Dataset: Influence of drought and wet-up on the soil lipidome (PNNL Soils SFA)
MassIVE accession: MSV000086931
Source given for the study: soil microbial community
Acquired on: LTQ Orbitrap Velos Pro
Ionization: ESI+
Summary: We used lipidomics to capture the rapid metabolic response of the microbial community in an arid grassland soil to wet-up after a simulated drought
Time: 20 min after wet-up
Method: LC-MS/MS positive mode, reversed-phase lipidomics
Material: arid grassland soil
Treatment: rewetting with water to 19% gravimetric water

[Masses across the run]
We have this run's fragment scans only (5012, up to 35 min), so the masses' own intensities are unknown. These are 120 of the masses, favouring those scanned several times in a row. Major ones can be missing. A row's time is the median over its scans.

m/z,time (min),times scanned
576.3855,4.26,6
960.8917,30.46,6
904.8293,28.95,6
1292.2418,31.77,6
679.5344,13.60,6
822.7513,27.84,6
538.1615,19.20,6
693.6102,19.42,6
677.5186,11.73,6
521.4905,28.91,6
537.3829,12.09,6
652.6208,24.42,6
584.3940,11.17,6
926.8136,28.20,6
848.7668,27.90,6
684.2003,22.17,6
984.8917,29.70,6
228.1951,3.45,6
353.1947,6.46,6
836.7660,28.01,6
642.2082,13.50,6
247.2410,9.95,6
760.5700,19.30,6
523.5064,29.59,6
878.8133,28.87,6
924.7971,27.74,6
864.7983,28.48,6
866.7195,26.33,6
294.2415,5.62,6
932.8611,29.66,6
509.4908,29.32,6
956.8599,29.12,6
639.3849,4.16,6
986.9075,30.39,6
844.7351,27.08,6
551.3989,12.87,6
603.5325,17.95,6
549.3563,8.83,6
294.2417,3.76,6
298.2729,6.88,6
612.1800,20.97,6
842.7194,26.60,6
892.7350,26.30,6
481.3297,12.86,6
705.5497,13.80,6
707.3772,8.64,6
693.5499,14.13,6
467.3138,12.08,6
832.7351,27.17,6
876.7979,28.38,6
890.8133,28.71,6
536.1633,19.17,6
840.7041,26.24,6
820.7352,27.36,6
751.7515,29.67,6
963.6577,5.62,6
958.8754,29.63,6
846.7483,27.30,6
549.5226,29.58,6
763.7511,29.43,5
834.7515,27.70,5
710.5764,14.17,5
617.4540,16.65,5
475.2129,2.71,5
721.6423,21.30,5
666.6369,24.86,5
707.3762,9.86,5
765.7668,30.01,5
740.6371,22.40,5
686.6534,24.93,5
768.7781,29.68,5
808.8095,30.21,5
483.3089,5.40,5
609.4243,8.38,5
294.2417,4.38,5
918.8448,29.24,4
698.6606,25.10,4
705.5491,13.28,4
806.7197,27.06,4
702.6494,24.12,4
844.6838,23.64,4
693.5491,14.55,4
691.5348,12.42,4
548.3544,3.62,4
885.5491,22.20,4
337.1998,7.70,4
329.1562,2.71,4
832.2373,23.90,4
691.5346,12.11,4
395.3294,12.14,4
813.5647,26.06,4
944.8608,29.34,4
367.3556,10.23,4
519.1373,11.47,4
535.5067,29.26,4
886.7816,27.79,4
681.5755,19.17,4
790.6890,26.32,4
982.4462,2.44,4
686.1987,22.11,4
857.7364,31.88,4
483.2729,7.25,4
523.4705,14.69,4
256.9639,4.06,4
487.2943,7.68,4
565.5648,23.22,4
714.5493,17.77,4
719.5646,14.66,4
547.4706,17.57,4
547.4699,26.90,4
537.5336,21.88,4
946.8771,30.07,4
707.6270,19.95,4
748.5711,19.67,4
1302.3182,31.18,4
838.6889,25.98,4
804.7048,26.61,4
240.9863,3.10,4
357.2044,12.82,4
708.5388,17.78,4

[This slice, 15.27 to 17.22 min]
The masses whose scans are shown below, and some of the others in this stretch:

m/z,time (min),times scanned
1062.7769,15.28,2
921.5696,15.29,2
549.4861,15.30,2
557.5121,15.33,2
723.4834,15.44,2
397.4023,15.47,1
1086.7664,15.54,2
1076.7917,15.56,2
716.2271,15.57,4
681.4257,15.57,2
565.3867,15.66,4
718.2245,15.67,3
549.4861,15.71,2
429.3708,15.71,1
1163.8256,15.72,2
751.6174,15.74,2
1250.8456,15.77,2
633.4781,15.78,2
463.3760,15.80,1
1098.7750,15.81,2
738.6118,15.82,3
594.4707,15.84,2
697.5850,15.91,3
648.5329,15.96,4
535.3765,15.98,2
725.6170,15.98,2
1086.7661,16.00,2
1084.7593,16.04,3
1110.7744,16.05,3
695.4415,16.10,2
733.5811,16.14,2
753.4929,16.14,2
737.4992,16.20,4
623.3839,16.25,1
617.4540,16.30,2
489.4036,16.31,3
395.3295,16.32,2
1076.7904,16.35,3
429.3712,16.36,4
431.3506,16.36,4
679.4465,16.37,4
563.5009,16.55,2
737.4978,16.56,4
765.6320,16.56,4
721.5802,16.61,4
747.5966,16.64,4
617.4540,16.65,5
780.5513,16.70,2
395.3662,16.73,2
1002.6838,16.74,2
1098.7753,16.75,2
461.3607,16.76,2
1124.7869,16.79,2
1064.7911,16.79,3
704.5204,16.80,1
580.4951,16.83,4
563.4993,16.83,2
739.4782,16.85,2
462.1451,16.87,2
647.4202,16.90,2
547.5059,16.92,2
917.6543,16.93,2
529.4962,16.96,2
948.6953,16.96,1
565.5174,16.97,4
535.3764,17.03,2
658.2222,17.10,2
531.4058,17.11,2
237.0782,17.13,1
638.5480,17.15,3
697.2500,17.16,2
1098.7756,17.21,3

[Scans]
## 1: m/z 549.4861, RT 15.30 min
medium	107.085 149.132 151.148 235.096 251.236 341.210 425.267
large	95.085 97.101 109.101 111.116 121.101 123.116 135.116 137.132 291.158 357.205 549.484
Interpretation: Small ions: 151.148 C11H19+, 149.132 C11H17+, 137.132 C10H17+, 135.116 C10H15+, 123.116 C9H15+, 121.101 C9H13+, 111.116 C8H15+, 109.101 C8H13+, 107.085 C8H11+, 97.101 C7H13+, 95.085 C7H11+. Formula: undetermined. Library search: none.

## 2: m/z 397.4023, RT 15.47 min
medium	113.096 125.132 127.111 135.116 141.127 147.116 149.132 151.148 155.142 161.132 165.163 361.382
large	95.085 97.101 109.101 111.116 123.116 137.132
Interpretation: Likely formula C26H52O2 ([M+H]+, ion C26H53O2+). (p = 0.78).
Peak assignments:
m/z 95.085 C7H11+
m/z 97.101 C7H13+
m/z 109.101 C8H13+
m/z 111.116 C8H15+
m/z 113.096 C7H13O+
m/z 123.116 C9H15+
m/z 125.132 C9H17+
m/z 127.111 C8H15O+
m/z 135.116 C10H15+
m/z 137.132 C10H17+
m/z 141.127 C9H17O+
m/z 149.132 C11H17+
m/z 151.148 C11H19+
m/z 155.142 C10H19O+
m/z 165.163 C12H21+
m/z 361.382 C26H49+

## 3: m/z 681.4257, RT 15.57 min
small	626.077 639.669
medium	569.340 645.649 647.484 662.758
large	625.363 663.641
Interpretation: Precursor loses C4H8 to 625.363. Candidate ion formulas, none certain: C48H57O3+ 0.08. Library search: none.

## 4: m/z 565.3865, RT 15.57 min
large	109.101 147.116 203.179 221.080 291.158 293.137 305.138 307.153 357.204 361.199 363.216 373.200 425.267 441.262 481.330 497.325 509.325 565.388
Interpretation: The ion is C36H53O5+. (p = 0.92).
Peak assignments:
m/z 109.101 C8H13+
m/z 147.116 C11H15+
m/z 203.179 C15H23+
m/z 221.080 C12H13O4+
m/z 291.158 C17H23O4+
m/z 293.137 C16H21O5+
m/z 305.138 C17H21O5+
m/z 307.153 C17H23O5+
m/z 357.204 C22H29O4+
m/z 361.199 C21H29O5+
m/z 363.216 C21H31O5+
m/z 373.200 C22H29O5+
m/z 425.267 C27H37O4+
m/z 441.262 C27H37O5+
m/z 481.330 C31H45O4+
m/z 497.325 C31H45O5+
m/z 509.325 C32H45O5+
m/z 565.388 C36H53O5+ (precursor)

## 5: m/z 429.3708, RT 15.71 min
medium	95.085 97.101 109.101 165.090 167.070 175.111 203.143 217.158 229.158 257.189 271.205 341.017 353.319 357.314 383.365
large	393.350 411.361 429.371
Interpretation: Likely formula C29H48O2 ([M+H]+, ion C29H49O2+). (p = 0.78).
Candidates for C29H48O2 [M+H]+, with the chance of each:
0.12 CCC(CCC(C)C1CCC2C3C(=O)C=C4CC(O)CCC4(C)C3CCC12C)C(C)C
0.08 CCC(CCC(C)C1CCC2C3C(C=O)=C4CC(O)CCC4(C)C3CCC12C)C(C)C
0.04 Stigmastane-3,6-dione, CCC(CCC(C)C1CCC2C3CC(=O)C4CC(=O)CCC4(C)C3CCC12C)C(C)C
0.76 other
Peak assignments:
m/z 95.085 C7H11+
m/z 97.101 C7H13+
m/z 109.101 C8H13+
m/z 165.090 C10H13O2+
m/z 175.111 C12H15O+
m/z 203.143 C14H19O+
m/z 217.158 C15H21O+
m/z 229.158 C16H21O+
m/z 257.189 C18H25O+
m/z 271.205 C19H27O+
m/z 353.319 C26H41+
m/z 357.314 C25H41O+
m/z 383.365 C28H47+
m/z 393.350 C29H45+
m/z 411.361 C29H47O+
m/z 429.371 C29H49O2+ (precursor)

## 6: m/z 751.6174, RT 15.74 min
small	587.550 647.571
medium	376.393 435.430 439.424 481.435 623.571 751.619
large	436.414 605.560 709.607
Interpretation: Precursor loses C2H2O to 709.607, C6H10O4 to 605.560. Candidate ion formulas, none certain: C44H83N2O7+ 0.29. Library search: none.

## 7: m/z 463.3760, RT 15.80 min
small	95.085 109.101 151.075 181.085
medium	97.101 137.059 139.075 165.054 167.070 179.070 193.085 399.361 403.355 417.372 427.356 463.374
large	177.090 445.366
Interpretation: Likely formula C29H50O4 ([M+H]+, ion C29H51O4+). (p = 0.86).
Candidates for C29H50O4 [M+H]+, with the chance of each:
0.12 CC1=C(C)C(=O)C2(CCC(C)(O)CCCC(C)CCCC(C)CCCC(C)C)OC2(C)C1=O
0.11 Alpha-Tocospiro A, CC(=O)C1(O)C(C)=C(C)C(=O)C12CCC(C)(CCCC(C)CCCC(C)CCCC(C)C)O2
0.11 CC1=C(CCC(C)(O)CCCC(C)CCCC(C)CCCC(C)C)C(=O)C2(C)OC2(C)C1=O
0.05 CC(=O)C12OC(C)(CCCC(C)CCCC(C)CCCC(C)C)CCC1(O)C(=O)C(C)=C2C
0.03 CC1=C2CCC(C)(CCCC(C)CCCC(C)CCCC(C)C)OC23OC3(C)C(C)(O)C1=O
0.58 other
Peak assignments:
m/z 95.085 C7H11+
m/z 97.101 C7H13+
m/z 109.101 C8H13+
m/z 137.059 C8H9O2+
m/z 139.075 C8H11O2+
m/z 151.075 C9H11O2+
m/z 165.054 C9H9O3+
m/z 167.070 C9H11O3+
m/z 177.090 C11H13O2+
m/z 179.070 C10H11O3+
m/z 193.085 C11H13O3+
m/z 399.361 C28H47O+
m/z 403.355 C27H47O2+
m/z 417.372 C28H49O2+
m/z 427.356 C29H47O2+
m/z 445.366 C29H49O3+
m/z 463.374 C29H51O4+ (precursor)

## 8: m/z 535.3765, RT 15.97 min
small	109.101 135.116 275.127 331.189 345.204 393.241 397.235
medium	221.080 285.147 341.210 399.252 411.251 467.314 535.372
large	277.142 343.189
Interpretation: Best ion formula, uncertain: C35H51O4+. (p = 0.76).
Peak assignments:
m/z 135.116 C10H15+
m/z 221.080 C12H13O4+
m/z 275.127 C16H19O4+
m/z 277.142 C16H21O4+
m/z 285.147 C18H21O3+
m/z 331.189 C20H27O4+
m/z 341.210 C22H29O3+
m/z 343.189 C21H27O4+
m/z 393.241 C26H33O3+
m/z 397.235 C25H33O4+
m/z 399.252 C25H35O4+
m/z 411.251 C26H35O4+
m/z 467.314 C30H43O4+
m/z 535.372 C35H51O4+ (precursor)

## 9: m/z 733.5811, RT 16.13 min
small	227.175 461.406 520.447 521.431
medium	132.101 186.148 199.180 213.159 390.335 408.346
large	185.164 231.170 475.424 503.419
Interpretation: Small ions: 132.101 C6H14NO2+. Candidate ion formulas, none certain: C40H82N2O7P+ 0.38; C42H77N4O6+ 0.12. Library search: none.

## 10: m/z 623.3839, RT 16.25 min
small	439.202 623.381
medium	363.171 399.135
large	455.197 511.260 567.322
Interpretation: Precursor loses C4H8 to 567.322. Candidate ion formulas, none certain: C38H56O5P+ 0.35. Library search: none.

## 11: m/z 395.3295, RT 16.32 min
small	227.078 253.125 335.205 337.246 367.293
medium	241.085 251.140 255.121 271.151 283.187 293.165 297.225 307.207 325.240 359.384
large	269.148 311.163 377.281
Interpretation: The ion is C28H43O+. A better scan would help confirm this. Some main peaks are unassigned, so the spectrum may be mixed.

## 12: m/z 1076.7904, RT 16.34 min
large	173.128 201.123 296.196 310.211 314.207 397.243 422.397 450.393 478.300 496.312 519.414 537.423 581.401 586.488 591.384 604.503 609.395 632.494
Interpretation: Small ions: 173.128 C8H17N2O2+. Formula: undetermined. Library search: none.

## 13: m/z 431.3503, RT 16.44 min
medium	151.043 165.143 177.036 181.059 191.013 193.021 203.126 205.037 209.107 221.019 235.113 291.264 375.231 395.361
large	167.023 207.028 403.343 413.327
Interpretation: The ion is C28H47O3+. A better scan would help confirm this. Some main peaks are unassigned, so the spectrum may be mixed.

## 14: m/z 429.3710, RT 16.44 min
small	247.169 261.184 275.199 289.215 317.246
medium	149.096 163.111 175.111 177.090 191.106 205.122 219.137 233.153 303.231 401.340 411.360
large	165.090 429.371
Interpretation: The ion is C29H49O2+. (p = 0.98). Class: Prenol lipids.
Peak assignments:
m/z 149.096 C10H13O+
m/z 163.111 C11H15O+
m/z 165.090 C10H13O2+
m/z 175.111 C12H15O+
m/z 177.090 C11H13O2+
m/z 191.106 C12H15O2+
m/z 205.122 C13H17O2+
m/z 219.137 C14H19O2+
m/z 233.153 C15H21O2+
m/z 247.169 C16H23O2+
m/z 275.199 C18H27O2+
m/z 289.215 C19H29O2+
m/z 303.231 C20H31O2+
m/z 401.340 C27H45O2+
m/z 411.360 C29H47O+
m/z 429.371 C29H49O2+ (precursor)

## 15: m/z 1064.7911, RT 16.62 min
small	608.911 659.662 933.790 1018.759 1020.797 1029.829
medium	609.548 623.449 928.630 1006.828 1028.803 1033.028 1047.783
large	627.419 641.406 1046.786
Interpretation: Tentatively the lipid Hex2Cer 49:5;O2 (C61H109NO13, [M+H]+). (p = 0.56).
Peak assignments:
m/z 609.548 C41H71NO2+•
m/z 623.449 C36H63O8+
m/z 641.406 C31H61O13+
m/z 1046.786 C61H108NO12+

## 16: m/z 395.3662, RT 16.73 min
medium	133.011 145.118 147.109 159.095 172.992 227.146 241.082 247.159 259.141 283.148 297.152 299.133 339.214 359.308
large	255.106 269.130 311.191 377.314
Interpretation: Best ion formula, uncertain: C29H47+. A better scan would help confirm this. Some main peaks are unassigned, so the spectrum may be mixed.

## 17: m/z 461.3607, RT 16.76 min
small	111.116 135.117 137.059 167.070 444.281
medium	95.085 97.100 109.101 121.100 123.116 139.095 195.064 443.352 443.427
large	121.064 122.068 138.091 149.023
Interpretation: Likely formula C29H48O4 ([M+H]+, ion C29H49O4+). (p = 0.82).
Peak assignments:
m/z 95.085 C7H11+
m/z 97.100 C7H13+
m/z 109.101 C8H13+
m/z 111.116 C8H15+
m/z 121.064 C8H9O+
m/z 121.100 C9H13+
m/z 123.116 C9H15+
m/z 135.117 C10H15+
m/z 137.059 C8H9O2+
m/z 149.023 C8H5O3+
m/z 195.064 C10H11O4+
m/z 443.352 C29H47O3+

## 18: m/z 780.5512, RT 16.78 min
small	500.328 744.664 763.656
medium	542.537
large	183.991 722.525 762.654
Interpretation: Best ion formula, uncertain: C44H79NO8P+. (p = 0.85).
Peak assignments:
m/z 183.991 C7H5O4P+•
m/z 722.525 C42H75O7P+•

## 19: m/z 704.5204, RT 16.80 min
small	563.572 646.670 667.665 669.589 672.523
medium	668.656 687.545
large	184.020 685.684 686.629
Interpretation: Best ion formula, uncertain: C38H75NO8P+.

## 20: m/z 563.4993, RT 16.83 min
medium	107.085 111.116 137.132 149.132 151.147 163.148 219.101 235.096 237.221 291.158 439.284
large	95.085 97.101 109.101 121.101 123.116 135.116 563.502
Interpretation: Best ion formula, uncertain: C36H67O4+.
Peak assignments:
m/z 95.085 C7H11+
m/z 97.101 C7H13+
m/z 107.085 C8H11+
m/z 109.101 C8H13+
m/z 111.116 C8H15+
m/z 121.101 C9H13+
m/z 123.116 C9H15+
m/z 135.116 C10H15+
m/z 137.132 C10H17+
m/z 149.132 C11H17+
m/z 151.147 C11H19+
m/z 163.148 C12H19+
m/z 237.221 C16H29O+
m/z 563.502 C36H67O4+ (precursor)

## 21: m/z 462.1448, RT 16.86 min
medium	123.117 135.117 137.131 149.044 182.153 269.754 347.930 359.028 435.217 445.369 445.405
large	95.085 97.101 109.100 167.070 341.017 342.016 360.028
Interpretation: Small ions: 135.117 C10H15+, 123.117 C9H15+, 109.100 C8H13+, 97.101 C7H13+, 95.085 C7H11+. Formula: undetermined. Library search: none.

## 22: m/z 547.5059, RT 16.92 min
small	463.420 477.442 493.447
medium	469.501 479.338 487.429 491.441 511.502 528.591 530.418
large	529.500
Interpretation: Best ion formula, uncertain: C36H67O3+. A better scan would help confirm this.

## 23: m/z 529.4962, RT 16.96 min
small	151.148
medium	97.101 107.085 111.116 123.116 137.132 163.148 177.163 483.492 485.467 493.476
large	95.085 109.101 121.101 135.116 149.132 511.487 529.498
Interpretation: Best ion formula, uncertain: C36H65O2+. (p = 0.78).
Peak assignments:
m/z 95.085 C7H11+
m/z 97.101 C7H13+
m/z 107.085 C8H11+
m/z 109.101 C8H13+
m/z 111.116 C8H15+
m/z 121.101 C9H13+
m/z 123.116 C9H15+
m/z 135.116 C10H15+
m/z 137.132 C10H17+
m/z 149.132 C11H17+
m/z 151.148 C11H19+
m/z 163.148 C12H19+
m/z 177.163 C13H21+
m/z 483.492 C35H63+
m/z 493.476 C36H61+
m/z 511.487 C36H63O+
m/z 529.498 C36H65O2+ (precursor)

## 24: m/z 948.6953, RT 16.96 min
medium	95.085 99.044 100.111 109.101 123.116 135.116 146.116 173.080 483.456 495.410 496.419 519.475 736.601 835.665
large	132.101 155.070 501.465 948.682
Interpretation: Small ions: 155.070 C8H11O3+, 135.116 C10H15+, 132.101 C6H14NO2+, 123.116 C9H15+, 109.101 C8H13+, 100.111 C6H14N+, 95.085 C7H11+. Formula: undetermined. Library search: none.

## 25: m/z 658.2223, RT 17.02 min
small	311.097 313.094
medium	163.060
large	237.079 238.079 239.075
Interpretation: Candidate ion formulas, none certain: C34H37NNaO11+ 0.18. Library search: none.

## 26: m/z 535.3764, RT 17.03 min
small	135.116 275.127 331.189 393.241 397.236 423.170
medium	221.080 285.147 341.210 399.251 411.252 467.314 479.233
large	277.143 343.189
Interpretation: Best ion formula, uncertain: C35H51O4+. (p = 0.76).
Peak assignments:
m/z 135.116 C10H15+
m/z 221.080 C12H13O4+
m/z 275.127 C16H19O4+
m/z 277.143 C16H21O4+
m/z 285.147 C18H21O3+
m/z 341.210 C22H29O3+
m/z 343.189 C21H27O4+
m/z 397.236 C25H33O4+
m/z 399.251 C25H35O4+
m/z 411.252 C26H35O4+
m/z 467.314 C30H43O4+

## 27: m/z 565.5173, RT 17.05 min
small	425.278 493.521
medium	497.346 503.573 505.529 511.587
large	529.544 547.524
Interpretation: The ion is C36H69O4+. A better scan would help confirm this. Some main peaks are unassigned, so the spectrum may be mixed.

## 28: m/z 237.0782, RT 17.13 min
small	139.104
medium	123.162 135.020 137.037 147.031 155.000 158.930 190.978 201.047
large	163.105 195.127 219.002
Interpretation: Best ion formula, uncertain: C12H14ClN2O+. A better scan would help confirm this. Some main peaks are unassigned, so the spectrum may be mixed.

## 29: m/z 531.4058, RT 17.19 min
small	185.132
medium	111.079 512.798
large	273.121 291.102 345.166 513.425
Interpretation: Best ion formula, uncertain: C30H59O5S+. A better scan would help confirm this. Some main peaks are unassigned, so the spectrum may be mixed.

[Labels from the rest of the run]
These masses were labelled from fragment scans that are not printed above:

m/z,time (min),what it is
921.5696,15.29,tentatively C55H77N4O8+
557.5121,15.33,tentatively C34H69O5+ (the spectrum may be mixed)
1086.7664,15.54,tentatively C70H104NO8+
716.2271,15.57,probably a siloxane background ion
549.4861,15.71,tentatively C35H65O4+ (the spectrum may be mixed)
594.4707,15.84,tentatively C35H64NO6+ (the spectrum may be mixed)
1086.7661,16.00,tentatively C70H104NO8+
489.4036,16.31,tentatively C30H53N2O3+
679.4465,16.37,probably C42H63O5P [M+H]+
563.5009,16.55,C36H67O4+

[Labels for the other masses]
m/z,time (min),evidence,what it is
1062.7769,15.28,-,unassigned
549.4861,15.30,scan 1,unassigned
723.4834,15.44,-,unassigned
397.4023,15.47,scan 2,probably C26H52O2 [M+H]+
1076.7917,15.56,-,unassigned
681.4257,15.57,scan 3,unassigned
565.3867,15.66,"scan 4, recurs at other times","C36H53O5+ (perhaps background, or a peak's tail)"
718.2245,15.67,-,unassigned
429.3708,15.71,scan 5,probably C29H48O2 [M+H]+
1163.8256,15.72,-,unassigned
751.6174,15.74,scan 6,unassigned
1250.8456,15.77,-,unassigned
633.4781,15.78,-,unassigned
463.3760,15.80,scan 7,probably C29H50O4 [M+H]+
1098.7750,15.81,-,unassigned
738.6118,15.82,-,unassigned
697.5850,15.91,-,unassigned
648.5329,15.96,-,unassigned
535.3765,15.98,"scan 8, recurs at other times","tentatively C35H51O4+ (perhaps background, or a peak's tail)"
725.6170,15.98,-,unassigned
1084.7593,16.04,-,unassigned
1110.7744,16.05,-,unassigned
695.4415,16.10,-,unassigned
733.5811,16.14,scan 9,unassigned
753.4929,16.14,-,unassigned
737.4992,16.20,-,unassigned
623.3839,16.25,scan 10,unassigned
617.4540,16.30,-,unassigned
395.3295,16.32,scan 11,probably C28H43O+ (the spectrum may be mixed)
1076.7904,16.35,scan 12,unassigned
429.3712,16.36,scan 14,C29H49O2+
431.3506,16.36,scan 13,probably C28H47O3+ (the spectrum may be mixed)
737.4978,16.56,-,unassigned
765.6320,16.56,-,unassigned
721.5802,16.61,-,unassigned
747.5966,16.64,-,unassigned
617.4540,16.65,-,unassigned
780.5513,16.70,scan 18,tentatively C44H79NO8P+
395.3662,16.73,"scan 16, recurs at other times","tentatively C29H47+ (the spectrum may be mixed) (perhaps background, or a peak's tail)"
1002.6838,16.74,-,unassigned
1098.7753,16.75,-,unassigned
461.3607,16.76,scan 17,probably C29H48O4 [M+H]+
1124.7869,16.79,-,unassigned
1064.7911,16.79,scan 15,"tentatively Hex2Cer 49:5;O2, C61H109NO13 [M+H]+"
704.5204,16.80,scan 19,tentatively C38H75NO8P+
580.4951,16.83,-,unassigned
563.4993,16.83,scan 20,tentatively C36H67O4+
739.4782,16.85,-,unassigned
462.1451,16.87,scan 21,unassigned
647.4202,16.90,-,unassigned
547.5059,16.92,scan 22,tentatively C36H67O3+
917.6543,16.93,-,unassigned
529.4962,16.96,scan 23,tentatively C36H65O2+
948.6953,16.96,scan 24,unassigned
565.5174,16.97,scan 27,probably C36H69O4+ (the spectrum may be mixed)
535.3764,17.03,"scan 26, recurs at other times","tentatively C35H51O4+ (perhaps background, or a peak's tail)"
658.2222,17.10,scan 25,unassigned
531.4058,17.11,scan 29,tentatively C30H59O5S+ (the spectrum may be mixed)
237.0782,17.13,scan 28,tentatively C12H14ClN2O+ (the spectrum may be mixed)
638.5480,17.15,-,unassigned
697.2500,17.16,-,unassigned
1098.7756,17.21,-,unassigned